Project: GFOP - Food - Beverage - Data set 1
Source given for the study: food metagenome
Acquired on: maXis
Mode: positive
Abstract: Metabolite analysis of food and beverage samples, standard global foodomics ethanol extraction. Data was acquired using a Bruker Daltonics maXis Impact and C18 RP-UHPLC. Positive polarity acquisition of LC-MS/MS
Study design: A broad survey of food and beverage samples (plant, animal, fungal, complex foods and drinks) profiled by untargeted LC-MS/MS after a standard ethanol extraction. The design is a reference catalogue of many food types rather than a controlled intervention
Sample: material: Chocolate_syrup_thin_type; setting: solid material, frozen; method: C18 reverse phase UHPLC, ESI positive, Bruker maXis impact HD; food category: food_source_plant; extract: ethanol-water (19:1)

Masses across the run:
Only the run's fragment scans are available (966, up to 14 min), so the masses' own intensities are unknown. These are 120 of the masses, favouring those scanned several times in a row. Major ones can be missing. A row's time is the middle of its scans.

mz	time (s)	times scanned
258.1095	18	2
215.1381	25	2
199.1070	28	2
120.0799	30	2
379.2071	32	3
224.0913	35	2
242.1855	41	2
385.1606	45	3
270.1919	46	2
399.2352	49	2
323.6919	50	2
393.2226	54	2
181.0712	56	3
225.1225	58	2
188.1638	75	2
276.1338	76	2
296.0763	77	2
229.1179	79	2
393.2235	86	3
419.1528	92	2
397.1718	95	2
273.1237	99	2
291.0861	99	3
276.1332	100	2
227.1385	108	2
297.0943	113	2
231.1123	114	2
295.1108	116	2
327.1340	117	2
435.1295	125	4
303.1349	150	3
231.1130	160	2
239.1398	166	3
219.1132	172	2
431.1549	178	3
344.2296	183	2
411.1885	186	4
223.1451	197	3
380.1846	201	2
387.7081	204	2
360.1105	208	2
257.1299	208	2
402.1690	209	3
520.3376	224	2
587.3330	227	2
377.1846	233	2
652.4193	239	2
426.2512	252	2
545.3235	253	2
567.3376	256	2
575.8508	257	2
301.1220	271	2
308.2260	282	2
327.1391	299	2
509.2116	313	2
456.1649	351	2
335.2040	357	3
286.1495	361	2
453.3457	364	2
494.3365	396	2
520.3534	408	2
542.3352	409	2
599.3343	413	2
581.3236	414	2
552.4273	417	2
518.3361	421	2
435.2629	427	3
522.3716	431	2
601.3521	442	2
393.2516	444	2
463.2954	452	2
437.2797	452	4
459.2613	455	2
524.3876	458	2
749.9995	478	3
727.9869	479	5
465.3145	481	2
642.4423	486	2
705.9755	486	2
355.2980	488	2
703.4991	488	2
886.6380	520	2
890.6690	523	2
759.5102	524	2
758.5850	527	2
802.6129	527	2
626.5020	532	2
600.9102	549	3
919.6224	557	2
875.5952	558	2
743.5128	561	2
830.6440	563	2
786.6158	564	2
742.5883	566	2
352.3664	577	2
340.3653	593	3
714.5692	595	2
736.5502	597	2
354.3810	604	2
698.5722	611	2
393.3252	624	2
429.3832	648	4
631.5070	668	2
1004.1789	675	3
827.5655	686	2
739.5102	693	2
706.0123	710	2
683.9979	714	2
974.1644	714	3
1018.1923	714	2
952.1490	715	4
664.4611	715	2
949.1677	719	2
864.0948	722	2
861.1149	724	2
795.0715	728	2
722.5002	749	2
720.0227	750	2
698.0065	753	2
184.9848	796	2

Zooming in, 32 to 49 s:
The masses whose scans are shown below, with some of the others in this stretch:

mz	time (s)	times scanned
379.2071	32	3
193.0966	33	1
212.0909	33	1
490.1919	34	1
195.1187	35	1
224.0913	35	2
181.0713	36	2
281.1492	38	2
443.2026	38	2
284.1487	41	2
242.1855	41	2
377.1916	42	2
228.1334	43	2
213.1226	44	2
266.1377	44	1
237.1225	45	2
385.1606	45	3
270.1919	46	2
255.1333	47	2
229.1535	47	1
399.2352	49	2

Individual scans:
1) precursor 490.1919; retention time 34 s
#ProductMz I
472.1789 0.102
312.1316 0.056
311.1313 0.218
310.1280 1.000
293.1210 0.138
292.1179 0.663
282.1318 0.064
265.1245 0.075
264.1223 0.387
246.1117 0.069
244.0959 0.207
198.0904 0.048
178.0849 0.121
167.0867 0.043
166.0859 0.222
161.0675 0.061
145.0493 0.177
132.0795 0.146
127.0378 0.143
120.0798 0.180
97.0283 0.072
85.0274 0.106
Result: C21H32NO12+; most likely C21H31NO12 as [M+H]+. No structure assigned. Likely class: Carboxylic acids and derivatives.
Assigned peaks:
85.0274 C4H5O2+
97.0283 C5H5O2+
120.0798 C8H10N+
127.0378 C6H7O3+
132.0795 C9H10N+
145.0493 C6H9O4+
166.0859 C9H12NO2+
178.0849 C10H12NO2+
198.0904 C13H12NO+
244.0959 C14H14NO3+
246.1117 C14H16NO3+
264.1223 C14H18NO4+
282.1318 C14H20NO5+
292.1179 C15H18NO5+
310.1280 C15H20NO6+
472.1789 C21H30NO11+ (loss of H2O)
Ranked candidates for C21H31NO12 [M+H]+:
O=C(O)C(Cc1ccccc1)NCC1(O)OCC(O)C(OC2OC(CO)C(O)C(O)C2O)C1O 0.24
O=C(O)C(Cc1ccccc1)NCC1(O)OC(CO)C(OC2OC(CO)C(O)C(O)C2O)C1O (in silico) 0.06
not listed 0.70

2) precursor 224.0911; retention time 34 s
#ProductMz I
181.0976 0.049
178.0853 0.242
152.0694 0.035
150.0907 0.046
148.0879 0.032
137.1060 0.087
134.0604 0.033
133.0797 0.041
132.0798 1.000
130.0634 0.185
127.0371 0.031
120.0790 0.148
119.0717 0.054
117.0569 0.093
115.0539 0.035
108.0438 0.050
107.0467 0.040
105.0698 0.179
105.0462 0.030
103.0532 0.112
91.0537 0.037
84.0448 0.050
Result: [M+H]+ of C11H13NO4; best candidate, uncertain: 2-(carboxymethylamino)-3-phenylpropanoic acid, O=C(O)CNC(Cc1ccccc1)C(=O)O.
Assigned peaks:
84.0448 C4H6NO+
103.0532 C8H7+
105.0698 C8H9+
108.0438 C6H6NO+
120.0790 C8H10N+
130.0634 C9H8N+ (loss of C2H6O4)
132.0798 C9H10N+ (loss of C2H4O4)
150.0907 C9H12NO+ (loss of C2H2O3)
178.0853 C10H12NO2+ (loss of CH2O2)
Ranked candidates for C11H13NO4 [M+H]+:
2-(carboxymethylamino)-3-phenylpropanoic acid, O=C(O)CNC(Cc1ccccc1)C(=O)O 0.58
not listed 0.42

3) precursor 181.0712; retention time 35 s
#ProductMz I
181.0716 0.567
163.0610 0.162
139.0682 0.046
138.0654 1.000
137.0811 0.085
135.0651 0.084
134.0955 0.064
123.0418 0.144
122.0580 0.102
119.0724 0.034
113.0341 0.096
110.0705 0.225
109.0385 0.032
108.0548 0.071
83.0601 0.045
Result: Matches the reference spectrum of Theobromine. Formula C7H8N4O2, ion [M+H]+, structure Cn1cnc2c1c(=O)[nH]c(=O)n2C.
Assigned peaks:
83.0601 C4H7N2+ (loss of C3H2N2O2)
108.0548 C5H6N3+ (loss of C2H3NO2)
109.0385 C5H5N2O+ (loss of C2H4N2O)
110.0705 C5H8N3+ (loss of C2HNO2)
113.0341 C4H5N2O2+ (loss of C3H4N2)
135.0651 C6H7N4+ (loss of CH2O2)
137.0811 C6H9N4+ (loss of CO2)
138.0654 C6H8N3O+ (loss of HNCO)
163.0610 C7H7N4O+ (loss of H2O)
181.0716 precursor

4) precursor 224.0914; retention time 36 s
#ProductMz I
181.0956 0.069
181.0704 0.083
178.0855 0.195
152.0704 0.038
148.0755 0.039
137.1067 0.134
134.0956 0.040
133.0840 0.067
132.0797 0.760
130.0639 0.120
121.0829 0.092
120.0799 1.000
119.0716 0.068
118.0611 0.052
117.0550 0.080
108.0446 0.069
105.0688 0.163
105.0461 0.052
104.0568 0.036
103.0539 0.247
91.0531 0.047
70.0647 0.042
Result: [M+H]+ of C11H13NO4; best candidate, uncertain: 2-[(2-hydroxyacetyl)amino]-3-phenylpropanoic acid, O=C(CO)NC(Cc1ccccc1)C(=O)O.
Assigned peaks:
70.0647 C4H8N+
91.0531 C7H7+
103.0539 C8H7+
105.0688 C8H9+
108.0446 C6H6NO+
117.0550 C5H9O3+
120.0799 C8H10N+
130.0639 C9H8N+ (loss of C2H6O4)
132.0797 C9H10N+ (loss of C2H4O4)
134.0956 C9H12N+ (loss of C2H2O4)
178.0855 C10H12NO2+ (loss of CH2O2)
Ranked candidates for C11H13NO4 [M+H]+:
2-[(2-hydroxyacetyl)amino]-3-phenylpropanoic acid, O=C(CO)NC(Cc1ccccc1)C(=O)O 0.65
not listed 0.35

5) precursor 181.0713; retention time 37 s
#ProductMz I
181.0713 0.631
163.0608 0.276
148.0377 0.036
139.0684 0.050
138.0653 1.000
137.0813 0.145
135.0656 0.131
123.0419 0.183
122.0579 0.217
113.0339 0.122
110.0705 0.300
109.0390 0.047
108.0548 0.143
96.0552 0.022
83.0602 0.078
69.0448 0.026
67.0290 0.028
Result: [M+H]+ of Theobromine (C7H8N4O2); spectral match. Cn1cnc2c1c(=O)[nH]c(=O)n2C Stereochemistry is not determined.
Assigned peaks:
67.0290 C3H3N2+
69.0448 C3H5N2+
83.0602 C4H7N2+ (loss of C3H2N2O2)
108.0548 C5H6N3+ (loss of C2H3NO2)
109.0390 C5H5N2O+ (loss of C2H4N2O)
110.0705 C5H8N3+ (loss of C2HNO2)
113.0339 C4H5N2O2+ (loss of C3H4N2)
135.0656 C6H7N4+ (loss of CH2O2)
137.0813 C6H9N4+ (loss of CO2)
138.0653 C6H8N3O+ (loss of HNCO)
163.0608 C7H7N4O+ (loss of H2O)
181.0713 precursor

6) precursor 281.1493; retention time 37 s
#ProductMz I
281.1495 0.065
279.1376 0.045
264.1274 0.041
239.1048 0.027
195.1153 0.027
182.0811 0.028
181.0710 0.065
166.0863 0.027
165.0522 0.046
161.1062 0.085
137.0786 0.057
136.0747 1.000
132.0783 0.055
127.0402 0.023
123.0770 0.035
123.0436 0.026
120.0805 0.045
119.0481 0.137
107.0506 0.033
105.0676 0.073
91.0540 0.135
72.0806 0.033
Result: C14H21N2O4+; most likely C14H20N2O4 as [M+H]+. No structure assigned.
Assigned peaks:
91.0540 C7H7+
105.0676 C8H9+
119.0481 C8H7O+
120.0805 C8H10N+
132.0783 C9H10N+
136.0747 C8H10NO+
161.1062 C10H13N2+
165.0522 C9H9O3+
281.1495 precursor
Ranked candidates for C14H20N2O4 [M+H]+:
CCCC(N)C(=O)NC(Cc1ccc(O)cc1)C(=O)O 0.11
Tyrosyl-Valine, CC(C)C(NC(=O)C(N)Cc1ccc(O)cc1)C(=O)O 0.05
CCC(CN)C(=O)NC(Cc1ccc(O)cc1)C(=O)O 0.03
not listed 0.81

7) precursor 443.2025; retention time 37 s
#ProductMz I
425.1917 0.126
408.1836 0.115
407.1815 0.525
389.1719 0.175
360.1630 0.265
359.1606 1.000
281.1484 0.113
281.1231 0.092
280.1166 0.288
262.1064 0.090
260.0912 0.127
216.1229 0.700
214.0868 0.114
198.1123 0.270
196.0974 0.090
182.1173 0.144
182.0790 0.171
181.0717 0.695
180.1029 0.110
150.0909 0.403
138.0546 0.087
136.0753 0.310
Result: C20H31N2O9+; most likely C20H30N2O9 as [M+H]+. No structure assigned.
Assigned peaks:
136.0753 C8H10NO+
138.0546 C7H8NO2+
150.0909 C9H12NO+
180.1029 C10H14NO2+
182.0790 C9H12NO3+
182.1173 C10H16NO2+
196.0974 C10H14NO3+
198.1123 C10H16NO3+
214.0868 C13H12NO2+
216.1229 C10H18NO4+
262.1064 C14H16NO4+
280.1166 C14H18NO5+
281.1231 C11H21O8+
281.1484 C14H21N2O4+
359.1606 C19H23N2O5+
389.1719 C20H25N2O6+ (loss of 3 H2O)
407.1815 C20H27N2O7+ (loss of 2 H2O)
425.1917 C20H29N2O8+ (loss of H2O)
Ranked candidates for C20H30N2O9 [M+H]+:
CC(C)C(NCC1(O)OCC(O)C(O)C1O)C(=O)NC(Cc1ccc(O)cc1)C(=O)O 0.18
CC(C)C(NCC(=O)C(O)C(O)C(O)CO)C(=O)NC(Cc1ccc(O)cc1)C(=O)O (in silico) 0.10
not listed 0.72

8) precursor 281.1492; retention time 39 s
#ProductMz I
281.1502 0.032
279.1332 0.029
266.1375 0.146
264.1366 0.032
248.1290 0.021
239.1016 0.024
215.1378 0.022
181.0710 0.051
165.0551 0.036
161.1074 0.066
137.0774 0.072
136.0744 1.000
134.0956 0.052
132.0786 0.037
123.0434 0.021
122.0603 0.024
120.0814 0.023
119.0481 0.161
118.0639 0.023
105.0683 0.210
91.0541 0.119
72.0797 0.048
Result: [M+H]+ of C14H20N2O4; probably Tyrosyl-Valine, CC(C)C(NC(=O)C(N)Cc1ccc(O)cc1)C(=O)O or a near isomer.
Assigned peaks:
72.0797 C4H10N+
91.0541 C7H7+
105.0683 C8H9+
119.0481 C8H7O+
134.0956 C9H12N+
136.0744 C8H10NO+
161.1074 C10H13N2+
281.1502 precursor
Ranked candidates for C14H20N2O4 [M+H]+:
Tyrosyl-Valine, CC(C)C(NC(=O)C(N)Cc1ccc(O)cc1)C(=O)O 0.49
Val-Tyr, CC(C)C(N)C(=O)NC(Cc1ccc(O)cc1)C(=O)O 0.04
not listed 0.47

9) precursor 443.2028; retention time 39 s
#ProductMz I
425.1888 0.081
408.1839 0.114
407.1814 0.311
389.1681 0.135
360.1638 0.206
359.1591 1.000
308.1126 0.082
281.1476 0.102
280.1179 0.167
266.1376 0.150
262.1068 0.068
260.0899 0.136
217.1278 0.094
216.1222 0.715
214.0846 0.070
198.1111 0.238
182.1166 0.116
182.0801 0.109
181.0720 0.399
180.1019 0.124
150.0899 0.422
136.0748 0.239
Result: C20H31N2O9+; most likely C20H30N2O9 as [M+H]+. No structure assigned.
Assigned peaks:
136.0748 C8H10NO+
150.0899 C9H12NO+
180.1019 C10H14NO2+
182.0801 C9H12NO3+
182.1166 C10H16NO2+
198.1111 C10H16NO3+
214.0846 C13H12NO2+
216.1222 C10H18NO4+
262.1068 C14H16NO4+
266.1376 C14H20NO4+
280.1179 C14H18NO5+
281.1476 C14H21N2O4+
308.1126 C15H18NO6+
359.1591 C19H23N2O5+
389.1681 C20H25N2O6+ (loss of 3 H2O)
407.1814 C20H27N2O7+ (loss of 2 H2O)
425.1888 C20H29N2O8+ (loss of H2O)
Ranked candidates for C20H30N2O9 [M+H]+:
CC(C)C(NCC1(O)OCC(O)C(O)C1O)C(=O)NC(Cc1ccc(O)cc1)C(=O)O 0.18
CC(C)C(NCC(=O)C(O)C(O)C(O)CO)C(=O)NC(Cc1ccc(O)cc1)C(=O)O (in silico) 0.10
not listed 0.72

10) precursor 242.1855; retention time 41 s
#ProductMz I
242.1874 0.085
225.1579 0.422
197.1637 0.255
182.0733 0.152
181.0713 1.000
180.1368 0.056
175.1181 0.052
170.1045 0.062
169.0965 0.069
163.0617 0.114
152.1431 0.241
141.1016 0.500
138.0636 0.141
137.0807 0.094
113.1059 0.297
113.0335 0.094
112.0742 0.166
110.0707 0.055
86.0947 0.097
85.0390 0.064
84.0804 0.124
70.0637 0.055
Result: Tentative composition C12H24N3O2+.
Assigned peaks:
70.0637 C4H8N+
84.0804 C5H10N+
85.0390 C3H5N2O+
86.0947 C5H12N+
110.0707 C5H8N3+
112.0742 C6H10NO+
113.0335 C4H5N2O2+
113.1059 C6H13N2+
141.1016 C7H13N2O+
152.1431 C10H18N+ (loss of C2H6N2O2)
169.0965 C8H13N2O2+ (loss of C4H11N)
180.1368 C11H18NO+ (loss of CH6N2O)
197.1637 C11H21N2O+ (loss of CH3NO)
225.1579 C12H21N2O2+ (loss of NH3)
242.1874 precursor
Ranked candidates for C12H23N3O2 [M+H]+:
3-(4-aminobutyl)-6-(2-methylpropyl)piperazine-2,5-dione, CC(C)CC1NC(=O)C(CCCCN)NC1=O 0.14
3-(4-aminobutyl)-6-[(2S)-butan-2-yl]piperazine-2,5-dione, CCC(C)C1NC(=O)C(CCCCN)NC1=O (in silico) 0.09
not listed 0.77

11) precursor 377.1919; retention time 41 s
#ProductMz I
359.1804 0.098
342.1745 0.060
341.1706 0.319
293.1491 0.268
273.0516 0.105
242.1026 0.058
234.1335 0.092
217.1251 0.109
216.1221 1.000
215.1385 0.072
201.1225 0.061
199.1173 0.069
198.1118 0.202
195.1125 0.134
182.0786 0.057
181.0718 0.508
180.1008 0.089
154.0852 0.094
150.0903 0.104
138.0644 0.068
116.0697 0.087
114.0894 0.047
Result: C16H29N2O8+; most likely C16H28N2O8 as [M+H]+. No structure assigned.
Assigned peaks:
114.0894 C6H12NO+
116.0697 C5H10NO2+
150.0903 C9H12NO+
154.0852 C8H12NO2+
180.1008 C10H14NO2+
182.0786 C9H12NO3+
195.1125 C10H15N2O2+
198.1118 C10H16NO3+
201.1225 C9H17N2O3+
215.1385 C10H19N2O3+
216.1221 C10H18NO4+
234.1335 C10H20NO5+
242.1026 C11H16NO5+
293.1491 C15H21N2O4+
341.1706 C16H25N2O6+ (loss of 2 H2O)
359.1804 C16H27N2O7+ (loss of H2O)
Ranked candidates for C16H28N2O8 [M+H]+:
CC(C)C(NCC(=O)C(O)C(O)C(O)CO)C(=O)N1CCCC1C(=O)O (in silico) 0.17
not listed 0.83

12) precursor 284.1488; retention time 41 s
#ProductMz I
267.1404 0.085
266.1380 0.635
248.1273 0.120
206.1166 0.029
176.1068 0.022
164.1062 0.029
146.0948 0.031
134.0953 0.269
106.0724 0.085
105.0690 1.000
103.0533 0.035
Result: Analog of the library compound (OCC(O)C(O)C(O)CNCCc1ccccc1); mass difference +27.9949, +CO. Formula C14H21NO5, [M+H]+. The link is tentative.
Assigned peaks:
105.0690 C8H9+
134.0953 C9H12N+
164.1062 C10H14NO+
176.1068 C11H14NO+
248.1273 C14H18NO3+ (loss of 2 H2O)
266.1380 C14H20NO4+ (loss of H2O)

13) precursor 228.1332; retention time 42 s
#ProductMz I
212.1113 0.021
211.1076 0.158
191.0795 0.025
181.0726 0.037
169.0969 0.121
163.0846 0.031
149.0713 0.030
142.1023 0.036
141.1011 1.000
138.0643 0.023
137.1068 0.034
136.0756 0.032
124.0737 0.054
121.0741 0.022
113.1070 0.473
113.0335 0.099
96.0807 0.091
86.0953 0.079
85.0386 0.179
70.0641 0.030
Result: C10H18N3O3+; most likely C10H17N3O3 as [M+H]+. No structure assigned. Likely class: Carboxylic acids and derivatives.
Assigned peaks:
85.0386 C3H5N2O+
86.0953 C5H12N+
96.0807 C6H10N+
113.0335 C4H5N2O2+
113.1070 C6H13N2+
124.0737 C7H10NO+
141.1011 C7H13N2O+ (loss of C3H5NO2)
169.0969 C8H13N2O2+ (loss of C2H5NO)
211.1076 C10H15N2O3+ (loss of NH3)
Ranked candidates for C10H17N3O3 [M+H]+:
Cordycedipeptide A, CCC(C)C1NC(=O)C(CC(N)=O)NC1=O 0.38
CC(C)CC1NC(=O)C(CC(N)=O)NC1=O 0.18
not listed 0.44

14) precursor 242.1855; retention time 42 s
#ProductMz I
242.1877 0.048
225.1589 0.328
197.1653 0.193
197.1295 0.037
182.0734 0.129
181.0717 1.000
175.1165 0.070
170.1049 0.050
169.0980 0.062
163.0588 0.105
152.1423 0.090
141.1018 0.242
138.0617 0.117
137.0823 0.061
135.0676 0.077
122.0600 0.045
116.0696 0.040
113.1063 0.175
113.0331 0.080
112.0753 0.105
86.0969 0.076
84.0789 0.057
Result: Tentative composition C12H24N3O2+. Much of the strong signal is not assigned to this ion.

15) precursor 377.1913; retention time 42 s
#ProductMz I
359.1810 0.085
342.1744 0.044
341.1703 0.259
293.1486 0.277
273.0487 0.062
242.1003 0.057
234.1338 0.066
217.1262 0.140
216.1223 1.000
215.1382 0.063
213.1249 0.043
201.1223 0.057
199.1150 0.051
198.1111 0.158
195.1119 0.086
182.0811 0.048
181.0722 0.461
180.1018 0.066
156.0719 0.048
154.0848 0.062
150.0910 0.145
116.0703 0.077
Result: C16H29N2O8+; most likely C16H28N2O8 as [M+H]+. No structure assigned.
Assigned peaks:
116.0703 C5H10NO2+
150.0910 C9H12NO+
154.0848 C8H12NO2+
180.1018 C10H14NO2+
182.0811 C9H12NO3+
195.1119 C10H15N2O2+
198.1111 C10H16NO3+
201.1223 C9H17N2O3+
213.1249 C15H17O+
215.1382 C10H19N2O3+
216.1223 C10H18NO4+
234.1338 C10H20NO5+
242.1003 C11H16NO5+
293.1486 C15H21N2O4+
341.1703 C16H25N2O6+ (loss of 2 H2O)
359.1810 C16H27N2O7+ (loss of H2O)
Ranked candidates for C16H28N2O8 [M+H]+:
CC(C)C(NCC(=O)C(O)C(O)C(O)CO)C(=O)N1CCCC1C(=O)O (in silico) 0.17
not listed 0.83

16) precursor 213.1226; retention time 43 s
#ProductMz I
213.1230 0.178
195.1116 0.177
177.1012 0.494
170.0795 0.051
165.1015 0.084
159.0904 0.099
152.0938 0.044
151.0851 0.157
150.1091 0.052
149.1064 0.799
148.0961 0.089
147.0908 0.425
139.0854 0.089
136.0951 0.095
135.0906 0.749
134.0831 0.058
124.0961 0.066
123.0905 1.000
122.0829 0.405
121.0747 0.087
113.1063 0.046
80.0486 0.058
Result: C10H17N2O3+; most likely C10H16N2O3 as [M+H]+. No structure assigned.
Assigned peaks:
80.0486 C5H6N+
113.1063 C6H13N2+
121.0747 C7H9N2+ (loss of C3H8O3)
123.0905 C7H11N2+ (loss of C3H6O3)
135.0906 C8H11N2+ (loss of C2H6O3)
139.0854 C7H11N2O+ (loss of C3H6O2)
147.0908 C9H11N2+
149.1064 C9H13N2+ (loss of CH2O2 + H2O)
151.0851 C8H11N2O+ (loss of C2H6O2)
159.0904 C10H11N2+ (loss of 3 H2O)
165.1015 C9H13N2O+ (loss of CH4O2)
170.0795 C8H12NO3+ (loss of C2H5N)
177.1012 C10H13N2O+ (loss of 2 H2O)
195.1116 C10H15N2O2+ (loss of H2O)
213.1230 precursor
Ranked candidates for C10H16N2O3 [M+H]+:
4-(5,6-dimethylpyrazin-2-yl)butane-1,2,3-triol, Cc1ncc(CC(O)C(O)CO)nc1C 0.13
Cc1cnc(C)c(CC(O)C(O)CO)n1 (in silico) 0.06
Cc1cnc(CC(O)C(O)CO)c(C)n1 (in silico) 0.03
not listed 0.78

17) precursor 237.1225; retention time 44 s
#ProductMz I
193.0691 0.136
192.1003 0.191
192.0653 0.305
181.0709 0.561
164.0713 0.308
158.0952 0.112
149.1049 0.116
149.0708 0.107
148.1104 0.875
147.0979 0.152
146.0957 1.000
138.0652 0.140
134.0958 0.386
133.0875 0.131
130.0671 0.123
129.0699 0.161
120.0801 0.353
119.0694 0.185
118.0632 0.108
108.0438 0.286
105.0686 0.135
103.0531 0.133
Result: Tentative composition C12H17N2O3+. Another ion of the same compound would help confirm this.
Assigned peaks:
103.0531 C8H7+
105.0686 C8H9+
108.0438 C6H6NO+
118.0632 C8H8N+
119.0694 C5H11O3+
120.0801 C8H10N+
129.0699 C10H9+
134.0958 C9H12N+
146.0957 C10H12N+ (loss of C2H5NO3)
148.1104 C10H14N+ (loss of C2H3NO3)
149.0708 C8H9N2O+ (loss of C4H8O2)
149.1049 C9H13N2+ (loss of C3H4O3)
158.0952 C11H12N+ (loss of CH5NO3)
164.0713 C9H10NO2+ (loss of C3H7NO)
192.0653 C10H10NO3+ (loss of C2H7N)
192.1003 C11H14NO2+ (loss of CH3NO)

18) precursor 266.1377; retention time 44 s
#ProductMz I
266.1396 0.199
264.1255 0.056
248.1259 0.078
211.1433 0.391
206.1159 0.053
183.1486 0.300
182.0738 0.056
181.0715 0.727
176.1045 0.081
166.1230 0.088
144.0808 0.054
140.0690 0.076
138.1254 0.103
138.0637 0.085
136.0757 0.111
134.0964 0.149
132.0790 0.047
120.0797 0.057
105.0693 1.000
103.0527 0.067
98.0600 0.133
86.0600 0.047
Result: Tentative composition C14H20NO4+.
Assigned peaks:
86.0600 C4H8NO+
98.0600 C5H8NO+
103.0527 C8H7+
105.0693 C8H9+
120.0797 C8H10N+
132.0790 C9H10N+
134.0964 C9H12N+
136.0757 C8H10NO+
138.1254 C9H16N+
140.0690 C7H10NO2+
144.0808 C10H10N+
166.1230 C10H16NO+
176.1045 C11H14NO+ (loss of C3H6O3)
206.1159 C12H16NO2+ (loss of C2H4O2)
248.1259 C14H18NO3+ (loss of H2O)
266.1396 precursor

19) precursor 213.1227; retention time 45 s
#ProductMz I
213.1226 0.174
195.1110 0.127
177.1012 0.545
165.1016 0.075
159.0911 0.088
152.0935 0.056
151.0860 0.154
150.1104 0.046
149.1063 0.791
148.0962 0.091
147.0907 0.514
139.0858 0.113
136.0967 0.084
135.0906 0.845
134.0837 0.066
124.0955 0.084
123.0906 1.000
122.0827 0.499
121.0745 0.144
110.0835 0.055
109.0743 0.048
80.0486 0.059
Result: C10H17N2O3+; most likely C10H16N2O3 as [M+H]+. No structure assigned. Likely class: Diazines.
Assigned peaks:
80.0486 C5H6N+
109.0743 C6H9N2+
121.0745 C7H9N2+ (loss of C3H8O3)
123.0906 C7H11N2+ (loss of C3H6O3)
135.0906 C8H11N2+ (loss of C2H6O3)
139.0858 C7H11N2O+ (loss of C3H6O2)
147.0907 C9H11N2+
149.1063 C9H13N2+ (loss of CH2O2 + H2O)
151.0860 C8H11N2O+ (loss of C2H6O2)
159.0911 C10H11N2+ (loss of 3 H2O)
165.1016 C9H13N2O+ (loss of CH4O2)
177.1012 C10H13N2O+ (loss of 2 H2O)
195.1110 C10H15N2O2+ (loss of H2O)
213.1226 precursor
Ranked candidates for C10H16N2O3 [M+H]+:
4-(5,6-dimethylpyrazin-2-yl)butane-1,2,3-triol, Cc1ncc(CC(O)C(O)CO)nc1C 0.13
Cc1cnc(C)c(CC(O)C(O)CO)n1 (in silico) 0.06
Cc1cnc(CC(O)C(O)CO)c(C)n1 (in silico) 0.03
not listed 0.78

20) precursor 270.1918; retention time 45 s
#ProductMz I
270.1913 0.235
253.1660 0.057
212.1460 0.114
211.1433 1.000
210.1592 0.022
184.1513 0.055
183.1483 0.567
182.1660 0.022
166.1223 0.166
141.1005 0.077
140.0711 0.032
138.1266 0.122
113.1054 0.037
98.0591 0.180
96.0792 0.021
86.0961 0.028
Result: C12H24N5O2+; most likely C12H23N5O2 as [M+H]+. No structure assigned.
Assigned peaks:
98.0591 C5H8NO+
138.1266 C9H16N+
141.1005 C7H13N2O+
166.1223 C10H16NO+
183.1483 C10H19N2O+ (loss of C2H5N3O)
211.1433 C11H19N2O2+ (loss of CH5N3)
253.1660 C12H21N4O2+ (loss of NH3)
270.1913 precursor
Ranked candidates for C12H23N5O2 [M+H]+:
cyclo(L-Leu-Arg), CC(C)CC1NC(=O)C(CCCNC(=N)N)NC1=O 0.44
CCC(C)C1NC(=O)C(CCCNC(=N)N)NC1=O (in silico) 0.07
not listed 0.49

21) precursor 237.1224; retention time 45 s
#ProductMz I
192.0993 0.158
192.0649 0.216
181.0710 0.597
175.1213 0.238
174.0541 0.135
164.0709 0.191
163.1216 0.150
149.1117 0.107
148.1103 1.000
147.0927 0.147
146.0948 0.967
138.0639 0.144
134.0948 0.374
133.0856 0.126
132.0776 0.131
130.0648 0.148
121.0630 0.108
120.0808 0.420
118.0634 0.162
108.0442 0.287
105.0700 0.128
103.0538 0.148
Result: Tentative composition C12H17N2O3+. Another ion of the same compound would help confirm this.
Assigned peaks:
103.0538 C8H7+
105.0700 C8H9+
108.0442 C6H6NO+
118.0634 C8H8N+
120.0808 C8H10N+
121.0630 C8H9O+
130.0648 C9H8N+
134.0948 C9H12N+
146.0948 C10H12N+ (loss of C2H5NO3)
147.0927 C9H11N2+ (loss of C3H6O3)
148.1103 C10H14N+ (loss of C2H3NO3)
163.1216 C10H15N2+ (loss of C2H2O3)
164.0709 C9H10NO2+ (loss of C3H7NO)
174.0541 C10H8NO2+
175.1213 C11H15N2+ (loss of CH2O3)
192.0649 C10H10NO3+ (loss of C2H7N)
192.0993 C11H14NO2+ (loss of CH3NO)

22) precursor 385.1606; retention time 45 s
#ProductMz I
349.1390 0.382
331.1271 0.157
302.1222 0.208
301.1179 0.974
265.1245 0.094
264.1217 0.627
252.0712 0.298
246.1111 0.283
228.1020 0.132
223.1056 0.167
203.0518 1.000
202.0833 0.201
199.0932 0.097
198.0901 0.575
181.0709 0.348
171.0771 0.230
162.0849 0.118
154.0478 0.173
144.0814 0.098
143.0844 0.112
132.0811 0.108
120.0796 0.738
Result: C17H25N2O8+; most likely C17H24N2O8 as [M+H]+. No structure assigned.
Assigned peaks:
120.0796 C8H10N+
132.0811 C9H10N+
143.0844 C11H11+
144.0814 C10H10N+
154.0478 C7H8NO3+
171.0771 C7H11N2O3+
181.0709 C6H13O6+
198.0901 C13H12NO+
202.0833 C12H12NO2+
223.1056 C11H15N2O3+
228.1020 C14H14NO2+
246.1111 C14H16NO3+
252.0712 C8H14NO8+
264.1217 C14H18NO4+
301.1179 C16H17N2O4+
331.1271 C17H19N2O5+ (loss of 3 H2O)
349.1390 C17H21N2O6+ (loss of 2 H2O)
Ranked candidates for C17H24N2O8 [M+H]+:
O=C(O)CNC(=O)C(Cc1ccccc1)NCC(=O)C(O)C(O)C(O)CO (in silico) 0.09
O=C(O)CNC(=O)C(Cc1ccccc1)NCC1(O)OC(CO)C(O)C1O (in silico) 0.06
not listed 0.85

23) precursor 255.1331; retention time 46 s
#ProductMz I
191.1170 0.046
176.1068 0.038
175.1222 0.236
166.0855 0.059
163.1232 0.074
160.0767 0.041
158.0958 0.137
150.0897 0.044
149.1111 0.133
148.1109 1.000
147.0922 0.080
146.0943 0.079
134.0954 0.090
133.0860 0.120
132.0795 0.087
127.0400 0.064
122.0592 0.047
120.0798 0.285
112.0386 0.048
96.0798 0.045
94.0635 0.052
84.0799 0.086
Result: C12H19N2O4+; most likely C12H18N2O4 as [M+H]+. No structure assigned.
Assigned peaks:
84.0799 C5H10N+
94.0635 C6H8N+
96.0798 C6H10N+
112.0386 C5H6NO2+
120.0798 C8H10N+
122.0592 C7H8NO+
127.0400 C6H7O3+
132.0795 C9H10N+
133.0860 C6H13O3+
134.0954 C9H12N+
146.0943 C10H12N+
147.0922 C9H11N2+
148.1109 C10H14N+
150.0897 C9H12NO+
158.0958 C11H12N+
160.0767 C10H10NO+
163.1232 C10H15N2+ (loss of C2H4O4)
166.0855 C9H12NO2+ (loss of C3H7NO2)
175.1222 C11H15N2+ (loss of CH4O4)
191.1170 C11H15N2O+ (loss of CH2O2 + H2O)

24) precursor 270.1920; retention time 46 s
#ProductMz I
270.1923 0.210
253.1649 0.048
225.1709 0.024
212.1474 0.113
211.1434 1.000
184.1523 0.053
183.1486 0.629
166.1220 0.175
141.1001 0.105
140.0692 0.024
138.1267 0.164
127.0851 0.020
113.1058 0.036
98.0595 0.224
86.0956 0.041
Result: C12H24N5O2+; most likely C12H23N5O2 as [M+H]+. No structure assigned.
Assigned peaks:
86.0956 C5H12N+
98.0595 C5H8NO+
138.1267 C9H16N+
166.1220 C10H16NO+
183.1486 C10H19N2O+ (loss of C2H5N3O)
211.1434 C11H19N2O2+ (loss of CH5N3)
253.1649 C12H21N4O2+ (loss of NH3)
270.1923 precursor
Ranked candidates for C12H23N5O2 [M+H]+:
cyclo(L-Leu-Arg), CC(C)CC1NC(=O)C(CCCNC(=N)N)NC1=O 0.44
CCC(C)C1NC(=O)C(CCCNC(=N)N)NC1=O (in silico) 0.07
not listed 0.49

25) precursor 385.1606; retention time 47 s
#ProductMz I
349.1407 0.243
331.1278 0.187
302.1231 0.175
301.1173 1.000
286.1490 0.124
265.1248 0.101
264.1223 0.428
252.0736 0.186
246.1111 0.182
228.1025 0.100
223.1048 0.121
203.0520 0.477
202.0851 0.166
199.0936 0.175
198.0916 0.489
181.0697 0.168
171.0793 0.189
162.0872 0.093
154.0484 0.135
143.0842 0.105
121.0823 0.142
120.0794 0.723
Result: C17H25N2O8+; most likely C17H24N2O8 as [M+H]+. No structure assigned.
Assigned peaks:
120.0794 C8H10N+
143.0842 C11H11+
154.0484 C7H8NO3+
171.0793 C12H11O+
181.0697 C6H13O6+
198.0916 C13H12NO+
202.0851 C12H12NO2+
223.1048 C11H15N2O3+
228.1025 C14H14NO2+
246.1111 C14H16NO3+
264.1223 C14H18NO4+
301.1173 C16H17N2O4+
331.1278 C17H19N2O5+ (loss of 3 H2O)
349.1407 C17H21N2O6+ (loss of 2 H2O)
Ranked candidates for C17H24N2O8 [M+H]+:
O=C(O)CNC(=O)C(Cc1ccccc1)NCC(=O)C(O)C(O)C(O)CO (in silico) 0.09
O=C(O)CNC(=O)C(Cc1ccccc1)NCC1(O)OC(CO)C(O)C1O (in silico) 0.06
not listed 0.85

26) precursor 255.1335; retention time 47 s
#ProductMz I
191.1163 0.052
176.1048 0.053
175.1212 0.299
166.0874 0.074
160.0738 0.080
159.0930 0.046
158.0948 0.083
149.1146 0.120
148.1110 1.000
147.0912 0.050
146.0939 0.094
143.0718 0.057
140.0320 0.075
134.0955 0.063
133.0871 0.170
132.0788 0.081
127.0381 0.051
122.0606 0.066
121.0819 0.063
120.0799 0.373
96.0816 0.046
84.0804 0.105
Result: C12H19N2O4+; most likely C12H18N2O4 as [M+H]+. No structure assigned.
Assigned peaks:
84.0804 C5H10N+
96.0816 C6H10N+
120.0799 C8H10N+
122.0606 C7H8NO+
127.0381 C6H7O3+
132.0788 C9H10N+
134.0955 C9H12N+
140.0320 C6H6NO3+
146.0939 C10H12N+
147.0912 C9H11N2+
148.1110 C10H14N+
158.0948 C11H12N+
160.0738 C10H10NO+
175.1212 C11H15N2+ (loss of CH4O4)
176.1048 C11H14NO+ (loss of CH5NO3)
191.1163 C11H15N2O+ (loss of CH2O2 + H2O)

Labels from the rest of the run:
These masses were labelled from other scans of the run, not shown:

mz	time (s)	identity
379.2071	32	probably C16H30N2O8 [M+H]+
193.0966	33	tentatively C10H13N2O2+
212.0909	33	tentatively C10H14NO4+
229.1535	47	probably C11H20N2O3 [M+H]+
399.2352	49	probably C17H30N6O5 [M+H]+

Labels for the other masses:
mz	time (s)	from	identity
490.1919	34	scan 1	probably C21H31NO12 [M+H]+
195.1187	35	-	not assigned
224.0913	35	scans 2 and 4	tentatively 2-(carboxymethylamino)-3-phenylpropanoic acid, C11H13NO4 [M+H]+
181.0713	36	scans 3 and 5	putatively Theobromine, C7H8N4O2 [M+H]+
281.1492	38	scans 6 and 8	likely Tyrosyl-Valine or an isomer, C14H20N2O4 [M+H]+
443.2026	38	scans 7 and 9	probably C20H30N2O9 [M+H]+
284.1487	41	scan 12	probably C14H21NO5 [M+H]+
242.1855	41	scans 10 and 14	tentatively C12H24N3O2+
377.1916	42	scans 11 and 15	probably C16H28N2O8 [M+H]+
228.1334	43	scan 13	probably C10H17N3O3 [M+H]+
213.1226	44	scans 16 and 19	probably C10H16N2O3 [M+H]+
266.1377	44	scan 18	tentatively C14H20NO4+
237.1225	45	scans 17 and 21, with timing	probably [M+H-H2O]+ of the molecule that gives 255.1333 (C12H18N2O4)
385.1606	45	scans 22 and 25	probably C17H24N2O8 [M+H]+
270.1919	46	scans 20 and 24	probably C12H23N5O2 [M+H]+
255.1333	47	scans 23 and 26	probably C12H18N2O4 [M+H]+

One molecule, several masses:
- At 47 s, 2 masses probably come from one molecule, C12H18N2O4: 255.1333 [M+H]+ and 237.1225 [M+H-H2O]+.